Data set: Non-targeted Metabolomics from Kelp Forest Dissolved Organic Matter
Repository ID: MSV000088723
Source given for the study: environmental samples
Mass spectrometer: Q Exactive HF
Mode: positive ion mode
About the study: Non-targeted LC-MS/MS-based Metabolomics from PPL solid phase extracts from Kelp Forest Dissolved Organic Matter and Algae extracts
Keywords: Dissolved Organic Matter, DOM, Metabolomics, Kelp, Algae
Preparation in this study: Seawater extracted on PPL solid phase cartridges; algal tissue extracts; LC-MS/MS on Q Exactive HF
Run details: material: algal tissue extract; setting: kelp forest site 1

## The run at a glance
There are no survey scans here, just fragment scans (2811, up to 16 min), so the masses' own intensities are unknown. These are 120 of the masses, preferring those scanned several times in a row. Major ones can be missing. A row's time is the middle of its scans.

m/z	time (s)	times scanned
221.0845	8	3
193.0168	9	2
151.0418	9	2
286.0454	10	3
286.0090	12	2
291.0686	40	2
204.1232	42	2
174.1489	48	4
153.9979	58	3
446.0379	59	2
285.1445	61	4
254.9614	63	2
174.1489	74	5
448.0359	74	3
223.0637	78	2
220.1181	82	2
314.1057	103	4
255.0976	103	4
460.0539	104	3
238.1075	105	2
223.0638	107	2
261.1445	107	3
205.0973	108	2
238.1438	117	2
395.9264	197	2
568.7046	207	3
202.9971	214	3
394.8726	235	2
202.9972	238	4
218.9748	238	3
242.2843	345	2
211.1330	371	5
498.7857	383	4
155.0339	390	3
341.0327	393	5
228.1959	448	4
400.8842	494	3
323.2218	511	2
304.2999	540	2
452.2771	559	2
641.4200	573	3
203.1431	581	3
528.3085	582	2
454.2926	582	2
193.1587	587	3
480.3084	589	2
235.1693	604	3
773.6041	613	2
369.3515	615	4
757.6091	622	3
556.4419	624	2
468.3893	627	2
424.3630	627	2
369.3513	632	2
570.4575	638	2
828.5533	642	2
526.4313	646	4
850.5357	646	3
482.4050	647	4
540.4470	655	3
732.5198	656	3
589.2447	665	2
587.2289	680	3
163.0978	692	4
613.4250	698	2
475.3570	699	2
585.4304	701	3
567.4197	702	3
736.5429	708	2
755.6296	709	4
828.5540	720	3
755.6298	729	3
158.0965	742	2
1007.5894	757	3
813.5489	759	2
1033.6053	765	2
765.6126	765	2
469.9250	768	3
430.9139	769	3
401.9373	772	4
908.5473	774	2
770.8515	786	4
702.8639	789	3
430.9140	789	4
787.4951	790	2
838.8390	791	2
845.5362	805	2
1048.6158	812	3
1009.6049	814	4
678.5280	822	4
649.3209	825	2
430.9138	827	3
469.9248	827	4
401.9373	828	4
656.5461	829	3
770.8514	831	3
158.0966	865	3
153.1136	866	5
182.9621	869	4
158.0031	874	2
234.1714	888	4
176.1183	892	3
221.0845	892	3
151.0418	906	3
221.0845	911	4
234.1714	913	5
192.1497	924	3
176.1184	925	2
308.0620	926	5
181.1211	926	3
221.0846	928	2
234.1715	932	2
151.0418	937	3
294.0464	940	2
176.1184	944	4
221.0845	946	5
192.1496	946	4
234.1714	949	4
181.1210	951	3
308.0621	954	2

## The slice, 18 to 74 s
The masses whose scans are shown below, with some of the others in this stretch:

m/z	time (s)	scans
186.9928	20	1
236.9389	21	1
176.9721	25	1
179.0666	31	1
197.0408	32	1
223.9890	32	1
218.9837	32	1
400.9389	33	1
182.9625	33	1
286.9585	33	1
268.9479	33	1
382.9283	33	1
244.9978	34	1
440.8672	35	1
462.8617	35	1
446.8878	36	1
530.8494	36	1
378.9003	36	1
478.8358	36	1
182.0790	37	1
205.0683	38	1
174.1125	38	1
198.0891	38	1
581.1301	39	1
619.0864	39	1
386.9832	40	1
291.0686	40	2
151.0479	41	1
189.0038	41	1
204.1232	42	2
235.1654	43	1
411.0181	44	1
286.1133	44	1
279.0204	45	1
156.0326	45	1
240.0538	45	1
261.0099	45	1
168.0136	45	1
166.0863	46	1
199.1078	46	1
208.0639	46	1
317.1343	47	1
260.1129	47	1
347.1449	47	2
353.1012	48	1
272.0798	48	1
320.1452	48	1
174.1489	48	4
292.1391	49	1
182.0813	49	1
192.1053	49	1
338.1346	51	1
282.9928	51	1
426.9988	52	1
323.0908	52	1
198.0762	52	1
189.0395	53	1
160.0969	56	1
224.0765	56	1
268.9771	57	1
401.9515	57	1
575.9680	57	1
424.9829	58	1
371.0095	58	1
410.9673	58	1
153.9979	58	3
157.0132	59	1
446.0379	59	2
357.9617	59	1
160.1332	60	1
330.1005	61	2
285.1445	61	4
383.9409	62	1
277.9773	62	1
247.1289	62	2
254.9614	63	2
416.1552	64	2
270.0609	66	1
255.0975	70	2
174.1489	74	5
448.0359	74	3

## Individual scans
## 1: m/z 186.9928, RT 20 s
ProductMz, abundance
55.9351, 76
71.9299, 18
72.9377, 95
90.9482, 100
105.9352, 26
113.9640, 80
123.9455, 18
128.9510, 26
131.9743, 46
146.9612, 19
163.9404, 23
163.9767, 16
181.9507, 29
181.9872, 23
Reads as inorganic or metal-containing ion. Confidence 0.80.

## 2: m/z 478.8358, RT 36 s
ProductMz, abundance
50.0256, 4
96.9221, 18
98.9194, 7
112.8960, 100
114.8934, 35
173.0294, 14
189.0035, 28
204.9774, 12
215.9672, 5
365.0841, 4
Reads as inorganic or metal-containing ion. Confidence 0.65.

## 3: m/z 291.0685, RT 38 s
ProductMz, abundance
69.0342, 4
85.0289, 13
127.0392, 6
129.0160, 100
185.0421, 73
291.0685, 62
C9H16NaO9+; most likely C9H16O9 as [M+Na]+. No structure assigned. Confidence 1.00.
Ranked candidates for C9H16O9 [M+Na]+:
2-(beta-mannosyl)-glyceric acid, O=C(O)C(CO)OC1OC(CO)C(O)C(O)C1O 0.16
beta-mannosylglycerate, O=C(OC1OC(CO)C(O)C(O)C1O)C(O)CO 0.04
none of these 0.80

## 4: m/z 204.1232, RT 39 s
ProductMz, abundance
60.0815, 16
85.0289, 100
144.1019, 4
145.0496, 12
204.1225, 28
Ion formula C9H18NO4+; adduct and structure open. Confidence 1.00. Likely class: Carboxylic acids and derivatives.

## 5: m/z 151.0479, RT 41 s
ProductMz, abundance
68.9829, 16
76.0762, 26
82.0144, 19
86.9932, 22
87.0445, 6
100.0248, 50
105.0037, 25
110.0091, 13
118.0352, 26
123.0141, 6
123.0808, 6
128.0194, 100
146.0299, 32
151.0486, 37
Ion formula probably C5H8N2NaO2+. Another ion of the same compound would help confirm this. Much of the strong signal is not assigned to this ion.

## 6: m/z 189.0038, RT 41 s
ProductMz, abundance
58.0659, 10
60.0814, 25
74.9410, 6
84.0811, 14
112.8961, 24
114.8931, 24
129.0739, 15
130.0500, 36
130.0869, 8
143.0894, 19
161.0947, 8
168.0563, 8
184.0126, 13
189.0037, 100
No confident formula. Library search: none.

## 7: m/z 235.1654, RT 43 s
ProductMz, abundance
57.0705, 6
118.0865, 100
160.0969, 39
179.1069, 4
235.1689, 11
Ion formula C10H23N2O4+; adduct and structure open. Confidence 0.96.

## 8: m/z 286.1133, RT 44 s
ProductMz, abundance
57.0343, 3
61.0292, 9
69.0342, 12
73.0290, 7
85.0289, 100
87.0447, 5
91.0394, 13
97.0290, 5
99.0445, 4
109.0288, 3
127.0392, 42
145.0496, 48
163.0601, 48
Appears at about the same time as scan 3, and the two masses fit one molecule, C9H16O9, as [M+Na]+ there and [M+NH4]+ here. The ion is then C9H20NO9+.

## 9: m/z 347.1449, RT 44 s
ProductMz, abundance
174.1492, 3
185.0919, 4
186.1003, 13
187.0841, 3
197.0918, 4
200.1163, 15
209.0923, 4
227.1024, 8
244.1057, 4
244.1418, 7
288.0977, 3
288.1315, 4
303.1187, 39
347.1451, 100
Level 3: C14H22N2O8 | [M+H]+ | Porphyra-334 or isomer | COC1=C(NC(C(=O)O)C(C)O)CC(O)(CO)CC1=NCC(=O)O. Compound class: Organic acids and derivatives / Carboxylic acids and derivatives.

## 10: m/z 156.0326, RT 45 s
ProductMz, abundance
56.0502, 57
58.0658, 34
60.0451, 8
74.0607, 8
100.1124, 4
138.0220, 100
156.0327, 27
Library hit: Cysteinolic acid; C3H9NO4S; [M+H]+; NC(CO)CS(=O)(=O)O.

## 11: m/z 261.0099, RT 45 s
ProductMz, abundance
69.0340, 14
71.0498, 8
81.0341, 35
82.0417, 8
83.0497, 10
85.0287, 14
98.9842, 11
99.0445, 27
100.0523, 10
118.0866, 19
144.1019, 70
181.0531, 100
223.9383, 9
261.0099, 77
Losses from the precursor: SO3 to 181.0531. Ion formula probably C6H13O7S2+. Another ion of the same compound would help confirm this. Confidence 0.78.

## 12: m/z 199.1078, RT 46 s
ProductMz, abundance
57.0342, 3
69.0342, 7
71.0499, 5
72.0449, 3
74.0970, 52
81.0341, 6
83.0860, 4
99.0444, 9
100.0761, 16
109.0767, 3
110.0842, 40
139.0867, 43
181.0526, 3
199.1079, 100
Losses from the precursor: C2H4O2 to 139.0867. C9H15N2O3+; most likely C9H14N2O3 as [M+H]+. No structure assigned. Confidence 0.70.

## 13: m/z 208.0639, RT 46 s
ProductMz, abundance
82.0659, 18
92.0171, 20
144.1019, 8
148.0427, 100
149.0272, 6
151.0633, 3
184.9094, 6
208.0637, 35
C7H14NO4S+; most likely C7H13NO4S as [M+H]+. No structure assigned. Confidence 0.77.

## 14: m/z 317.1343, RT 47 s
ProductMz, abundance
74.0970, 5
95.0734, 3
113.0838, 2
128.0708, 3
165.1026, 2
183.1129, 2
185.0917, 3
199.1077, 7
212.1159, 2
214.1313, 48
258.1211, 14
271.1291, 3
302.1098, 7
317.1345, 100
C13H21N2O7+; most likely C13H20N2O7 as [M+H]+. No structure assigned. Confidence 0.96. Likely class: Carboxylic acids and derivatives.
Ranked candidates for C13H20N2O7 [M+H]+:
COC1=C(NC(C)C(=O)O)CC(O)(CO)CC1=NCC(=O)O (in silico) 0.11
COC1=C(NC(CO)C(=O)O)CC(CO)CC1=NCC(=O)O 0.07
COC1=C(N(C)CC(=O)O)CC(O)(CO)CC1=NCC(=O)O (in silico) 0.04
none of these 0.78

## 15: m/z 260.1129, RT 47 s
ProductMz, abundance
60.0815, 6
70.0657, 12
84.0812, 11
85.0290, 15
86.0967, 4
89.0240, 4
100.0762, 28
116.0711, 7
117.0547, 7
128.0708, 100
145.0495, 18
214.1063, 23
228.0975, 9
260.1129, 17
C11H18NO6+; most likely C11H17NO6 as [M+H]+. No structure assigned. Confidence 0.98. Likely class: Carboxylic acids and derivatives.
Ranked candidates for C11H17NO6 [M+H]+:
O=C(O)CCCC(C(=O)O)N1CCCC1C(=O)O 0.10
O=C(CC(O)CO)C(=O)CN1CCCC1C(=O)O 0.04
none of these 0.86

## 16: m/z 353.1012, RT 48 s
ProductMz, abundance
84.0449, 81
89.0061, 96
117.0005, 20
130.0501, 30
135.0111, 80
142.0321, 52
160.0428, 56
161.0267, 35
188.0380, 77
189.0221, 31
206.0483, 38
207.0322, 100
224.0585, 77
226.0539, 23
Losses from the precursor: C5H7NO3 to 224.0585. By mass alone: 130.0501 C5H8NO3+, 84.0449 C4H6NO+. Commonly read as 84.0449 (glutamate or glutamine fragment), though other structures fit. No confident formula. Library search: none.

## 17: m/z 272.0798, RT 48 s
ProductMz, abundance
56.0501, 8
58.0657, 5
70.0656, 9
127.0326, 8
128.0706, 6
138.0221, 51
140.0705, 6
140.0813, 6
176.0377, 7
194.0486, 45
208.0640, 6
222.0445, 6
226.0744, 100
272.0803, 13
Losses from the precursor: CH2O2 to 226.0744. By mass alone: 140.0705 C7H10NO2+, 128.0706 C6H10NO2+, 70.0656 C4H8N+, 58.0657 C3H8N+. Candidate ion formulas, none certain: C8H18NO7S+ 0.66. The first would be C8H17NO7S as [M+H]+. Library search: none.

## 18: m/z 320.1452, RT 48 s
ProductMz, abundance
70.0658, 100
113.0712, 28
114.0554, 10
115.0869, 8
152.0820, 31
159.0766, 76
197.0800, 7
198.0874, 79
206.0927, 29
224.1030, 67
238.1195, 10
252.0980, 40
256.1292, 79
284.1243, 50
C12H22N3O7+; most likely C12H21N3O7 as [M+H]+. No structure assigned. Confidence 0.97.
Ranked candidates for C12H21N3O7 [M+H]+:
NC(=O)NCCCC(NC(CCCC(=O)O)C(=O)O)C(=O)O 0.13
none of these 0.87

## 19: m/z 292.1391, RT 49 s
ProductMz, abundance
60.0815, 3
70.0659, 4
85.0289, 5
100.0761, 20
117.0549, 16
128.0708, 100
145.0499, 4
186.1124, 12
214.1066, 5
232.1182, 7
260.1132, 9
C12H22NO7+; most likely C12H21NO7 as [M+H]+. No structure assigned. Confidence 0.82.

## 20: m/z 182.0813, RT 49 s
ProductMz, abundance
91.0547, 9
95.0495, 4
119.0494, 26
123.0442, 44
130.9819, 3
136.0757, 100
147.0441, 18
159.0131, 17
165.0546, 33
[M+H]+, C9H11NO3, c1cc(O)ccc1CC(N)C(=O)O, Tyrosine [level 2]

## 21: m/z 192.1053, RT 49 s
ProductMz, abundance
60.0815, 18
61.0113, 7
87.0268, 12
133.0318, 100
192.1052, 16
Ion formula C8H18NO2S+; adduct and structure open. Confidence 0.97.
Ranked candidates for C8H18NO2S [M]+:
[(1S)-1-carboxy-3-methylsulfanylpropyl]-trimethylazanium, CSCCC(C(=O)O)[N+](C)(C)C 0.48
none of these 0.52

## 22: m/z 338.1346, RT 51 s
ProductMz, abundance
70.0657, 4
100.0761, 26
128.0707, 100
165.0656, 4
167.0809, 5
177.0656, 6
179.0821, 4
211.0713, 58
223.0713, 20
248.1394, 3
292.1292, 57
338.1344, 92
C15H20N3O6+; most likely C15H19N3O6 as [M+H]+. No structure assigned. Confidence 0.99.
Ranked candidates for C15H19N3O6 [M+H]+:
O=C(O)C1=CC(=CC=NCN2CCCC2C(=O)O)CC(C(=O)O)N1 (in silico) 0.17
none of these 0.83

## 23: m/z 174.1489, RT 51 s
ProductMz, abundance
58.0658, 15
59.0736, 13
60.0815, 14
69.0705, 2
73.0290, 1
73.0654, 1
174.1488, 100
Ion formula C9H20NO2+; adduct and structure open. Confidence 1.00.

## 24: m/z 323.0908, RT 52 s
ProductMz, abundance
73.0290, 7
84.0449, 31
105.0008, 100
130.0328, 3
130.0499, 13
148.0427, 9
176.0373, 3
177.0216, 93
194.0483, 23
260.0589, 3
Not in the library, but it fragments like Glutamyl-S-allylcysteine (C=CCSCC(NC(=O)CCC(N)C(=O)O)C(=O)O) offset by +31.9898 = +O2. That gives C11H18N2O7S ([M+H]+). Suggests two more oxygens. The formula is firmer than the structure.

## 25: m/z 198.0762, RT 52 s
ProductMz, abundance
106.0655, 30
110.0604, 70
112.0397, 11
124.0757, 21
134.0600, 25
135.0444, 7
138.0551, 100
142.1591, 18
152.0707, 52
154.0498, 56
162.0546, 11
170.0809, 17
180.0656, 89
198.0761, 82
Ion formula C9H12NO4+; adduct and structure open. Confidence 0.99.

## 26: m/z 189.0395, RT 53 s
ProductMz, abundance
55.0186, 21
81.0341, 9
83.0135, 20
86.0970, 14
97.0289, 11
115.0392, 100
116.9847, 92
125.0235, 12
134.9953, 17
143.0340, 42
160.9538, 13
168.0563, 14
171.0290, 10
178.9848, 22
Losses from the precursor: CH2O2 to 143.0340, CH2O2 + H2O to 125.0235, C2H2O3 to 115.0392. By mass alone: 171.0290 C7H7O5+, 143.0340 C6H7O4+, 125.0235 C6H5O3+, 115.0392 C5H7O3+, 97.0289 C5H5O2+. No confident formula. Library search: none.

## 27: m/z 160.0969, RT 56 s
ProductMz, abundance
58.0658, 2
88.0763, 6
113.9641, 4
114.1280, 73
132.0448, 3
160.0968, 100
By mass alone: 88.0763 C4H10NO+. No confident formula. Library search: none.

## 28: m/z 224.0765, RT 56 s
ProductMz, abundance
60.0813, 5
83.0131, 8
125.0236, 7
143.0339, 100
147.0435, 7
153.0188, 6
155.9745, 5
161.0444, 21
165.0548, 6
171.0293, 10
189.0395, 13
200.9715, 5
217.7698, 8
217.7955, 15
C7H14NO7+; most likely C7H10O7 as [M+NH4]+. No structure assigned. Confidence 0.98. Likely class: Carboxylic acids and derivatives.
Ranked candidates for C7H10O7 [M+NH4]+:
Homocitric acid, O=C(O)CCC(O)(CC(=O)O)C(=O)O 0.23
2-methylcitrate, CC(C(=O)O)C(O)(CC(=O)O)C(=O)O 0.13
3-(carboxymethyl)-3-hydroxypentanedioic acid, O=C(O)CC(O)(CC(=O)O)CC(=O)O 0.06
2-methylisocitrate, CC(O)(C(=O)O)C(CC(=O)O)C(=O)O 0.04
none of these 0.54

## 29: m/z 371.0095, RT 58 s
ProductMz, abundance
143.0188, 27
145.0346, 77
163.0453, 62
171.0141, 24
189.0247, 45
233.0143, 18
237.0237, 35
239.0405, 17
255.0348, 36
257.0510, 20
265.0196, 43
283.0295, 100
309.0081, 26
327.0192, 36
Losses from the precursor: CO2 to 327.0192. No confident formula. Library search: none.

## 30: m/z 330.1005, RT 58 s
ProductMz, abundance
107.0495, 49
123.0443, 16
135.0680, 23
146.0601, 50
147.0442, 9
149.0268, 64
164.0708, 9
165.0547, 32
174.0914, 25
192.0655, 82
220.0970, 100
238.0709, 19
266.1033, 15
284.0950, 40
C14H20NO6S+; most likely C14H19NO6S as [M+H]+. No structure assigned. Confidence 0.99. Likely class: Carboxylic acids and derivatives.
Ranked candidates for C14H19NO6S [M+H]+:
C[S+]([O-])CCC(NC(Cc1ccc(O)cc1)C(=O)O)C(=O)O (in silico) 0.22
none of these 0.78

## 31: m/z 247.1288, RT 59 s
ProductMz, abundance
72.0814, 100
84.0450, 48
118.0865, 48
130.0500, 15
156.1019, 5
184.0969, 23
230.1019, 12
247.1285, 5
Losses from the precursor: NH3 to 230.1019, C5H7NO3 to 118.0865. Likely gamma-glutamylvaline, CC(C)C(NC(=O)CCC(N)C(=O)O)C(=O)O (C10H18N2O5, [M+H]+). Confidence 0.71. Likely class: Carboxylic acids and derivatives.
Ranked candidates for C10H18N2O5 [M+H]+:
gamma-glutamylvaline, CC(C)C(NC(=O)CCC(N)C(=O)O)C(=O)O 0.71
2-amino-5-[[(1S)-1-carboxybutyl]amino]-5-oxopentanoic acid, CCCC(NC(=O)CCC(N)C(=O)O)C(=O)O 0.04
none of these 0.25

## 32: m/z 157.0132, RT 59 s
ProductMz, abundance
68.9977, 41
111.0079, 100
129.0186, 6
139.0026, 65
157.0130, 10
Ion formula C6H5O5+; adduct and structure open. Confidence 1.00.

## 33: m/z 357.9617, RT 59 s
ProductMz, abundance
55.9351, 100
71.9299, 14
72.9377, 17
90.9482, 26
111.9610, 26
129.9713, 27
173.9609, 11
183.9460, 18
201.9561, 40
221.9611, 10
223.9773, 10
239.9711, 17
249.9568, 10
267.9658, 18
Reads as inorganic or metal-containing ion. Confidence 0.65.

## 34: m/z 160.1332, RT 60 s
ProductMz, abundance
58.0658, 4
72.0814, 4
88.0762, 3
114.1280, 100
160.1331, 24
Ion formula C8H18NO2+; adduct and structure open. Confidence 1.00. Likely class: Carboxylic acids and derivatives.

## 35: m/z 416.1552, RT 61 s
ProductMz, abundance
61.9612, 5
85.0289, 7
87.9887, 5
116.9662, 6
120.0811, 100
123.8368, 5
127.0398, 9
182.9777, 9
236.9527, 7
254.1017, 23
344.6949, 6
Ion formula probably C18H26NO10+. Confidence 0.71.

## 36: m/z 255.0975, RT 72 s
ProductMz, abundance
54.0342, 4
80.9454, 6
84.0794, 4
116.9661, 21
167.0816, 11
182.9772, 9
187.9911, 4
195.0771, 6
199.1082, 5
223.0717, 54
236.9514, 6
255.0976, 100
Losses from the precursor: CH4O to 223.0717, C2H4O2 to 195.0771. By mass alone: 167.0816 C8H11N2O2+, 54.0342 C3H4N+. No confident formula. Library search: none.

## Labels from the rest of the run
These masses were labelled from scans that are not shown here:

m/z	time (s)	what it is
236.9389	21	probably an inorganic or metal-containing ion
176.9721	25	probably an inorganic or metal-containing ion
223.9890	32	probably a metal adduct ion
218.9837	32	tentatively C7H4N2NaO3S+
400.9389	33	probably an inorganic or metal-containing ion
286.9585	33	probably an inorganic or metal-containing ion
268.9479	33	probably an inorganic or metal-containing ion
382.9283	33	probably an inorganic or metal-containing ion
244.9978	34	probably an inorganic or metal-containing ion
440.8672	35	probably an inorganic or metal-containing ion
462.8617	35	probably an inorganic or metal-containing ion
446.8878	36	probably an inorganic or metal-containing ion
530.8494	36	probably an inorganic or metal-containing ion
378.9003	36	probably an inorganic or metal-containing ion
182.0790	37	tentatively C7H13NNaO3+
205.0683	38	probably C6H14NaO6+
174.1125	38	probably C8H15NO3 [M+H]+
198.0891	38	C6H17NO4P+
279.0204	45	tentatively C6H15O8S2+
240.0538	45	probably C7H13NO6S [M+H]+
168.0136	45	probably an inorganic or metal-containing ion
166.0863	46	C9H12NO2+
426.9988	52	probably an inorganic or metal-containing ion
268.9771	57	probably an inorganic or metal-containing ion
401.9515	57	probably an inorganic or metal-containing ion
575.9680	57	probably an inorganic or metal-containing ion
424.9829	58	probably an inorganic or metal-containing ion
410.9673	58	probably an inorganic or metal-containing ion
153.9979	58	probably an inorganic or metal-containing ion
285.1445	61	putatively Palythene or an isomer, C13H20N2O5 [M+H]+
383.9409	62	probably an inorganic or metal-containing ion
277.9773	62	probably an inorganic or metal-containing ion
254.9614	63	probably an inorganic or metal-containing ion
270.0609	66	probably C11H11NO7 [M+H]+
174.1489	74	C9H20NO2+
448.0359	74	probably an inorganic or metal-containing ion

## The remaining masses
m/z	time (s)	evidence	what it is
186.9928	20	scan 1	probably an inorganic or metal-containing ion
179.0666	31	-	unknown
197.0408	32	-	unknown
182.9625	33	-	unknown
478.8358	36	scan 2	probably an inorganic or metal-containing ion
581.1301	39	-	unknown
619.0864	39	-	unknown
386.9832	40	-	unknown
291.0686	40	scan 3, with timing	probably [M+Na]+ of the molecule that gives 286.1133 (C9H16O9)
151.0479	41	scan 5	tentatively C5H8N2NaO2+ (the spectrum may be mixed)
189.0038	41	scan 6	unknown
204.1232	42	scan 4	C9H18NO4+
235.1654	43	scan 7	C10H23N2O4+
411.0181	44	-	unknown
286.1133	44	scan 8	probably C9H16O9 [M+NH4]+
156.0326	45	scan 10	putatively Cysteinolic acid, C3H9NO4S [M+H]+
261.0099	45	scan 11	tentatively C6H13O7S2+
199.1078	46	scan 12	probably C9H14N2O3 [M+H]+
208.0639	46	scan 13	probably C7H13NO4S [M+H]+
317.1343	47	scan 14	probably C13H20N2O7 [M+H]+
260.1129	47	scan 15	probably C11H17NO6 [M+H]+
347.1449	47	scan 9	tentatively Porphyra-334 or an isomer, C14H22N2O8 [M+H]+
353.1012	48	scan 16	unknown
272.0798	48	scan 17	unknown
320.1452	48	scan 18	probably C12H21N3O7 [M+H]+
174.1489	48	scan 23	C9H20NO2+
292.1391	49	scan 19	probably C12H21NO7 [M+H]+
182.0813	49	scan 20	putatively Tyrosine, C9H11NO3 [M+H]+
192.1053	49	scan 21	C8H18NO2S+
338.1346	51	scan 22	probably C15H19N3O6 [M+H]+
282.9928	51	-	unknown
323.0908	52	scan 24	probably C11H18N2O7S [M+H]+
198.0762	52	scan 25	C9H12NO4+
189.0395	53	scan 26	unknown
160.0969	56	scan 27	unknown
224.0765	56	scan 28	probably C7H10O7 [M+NH4]+
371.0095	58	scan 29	unknown
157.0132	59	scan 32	C6H5O5+
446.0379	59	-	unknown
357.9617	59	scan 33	probably an inorganic or metal-containing ion
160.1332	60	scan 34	C8H18NO2+
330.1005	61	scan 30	probably C14H19NO6S [M+H]+
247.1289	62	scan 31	likely gamma-glutamylvaline, C10H18N2O5 [M+H]+
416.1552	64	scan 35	tentatively C18H26NO10+
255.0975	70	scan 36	unknown

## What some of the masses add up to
- At 44 s, 2 masses probably come from one molecule, C9H16O9: 286.1133 [M+NH4]+ and 291.0686 [M+Na]+.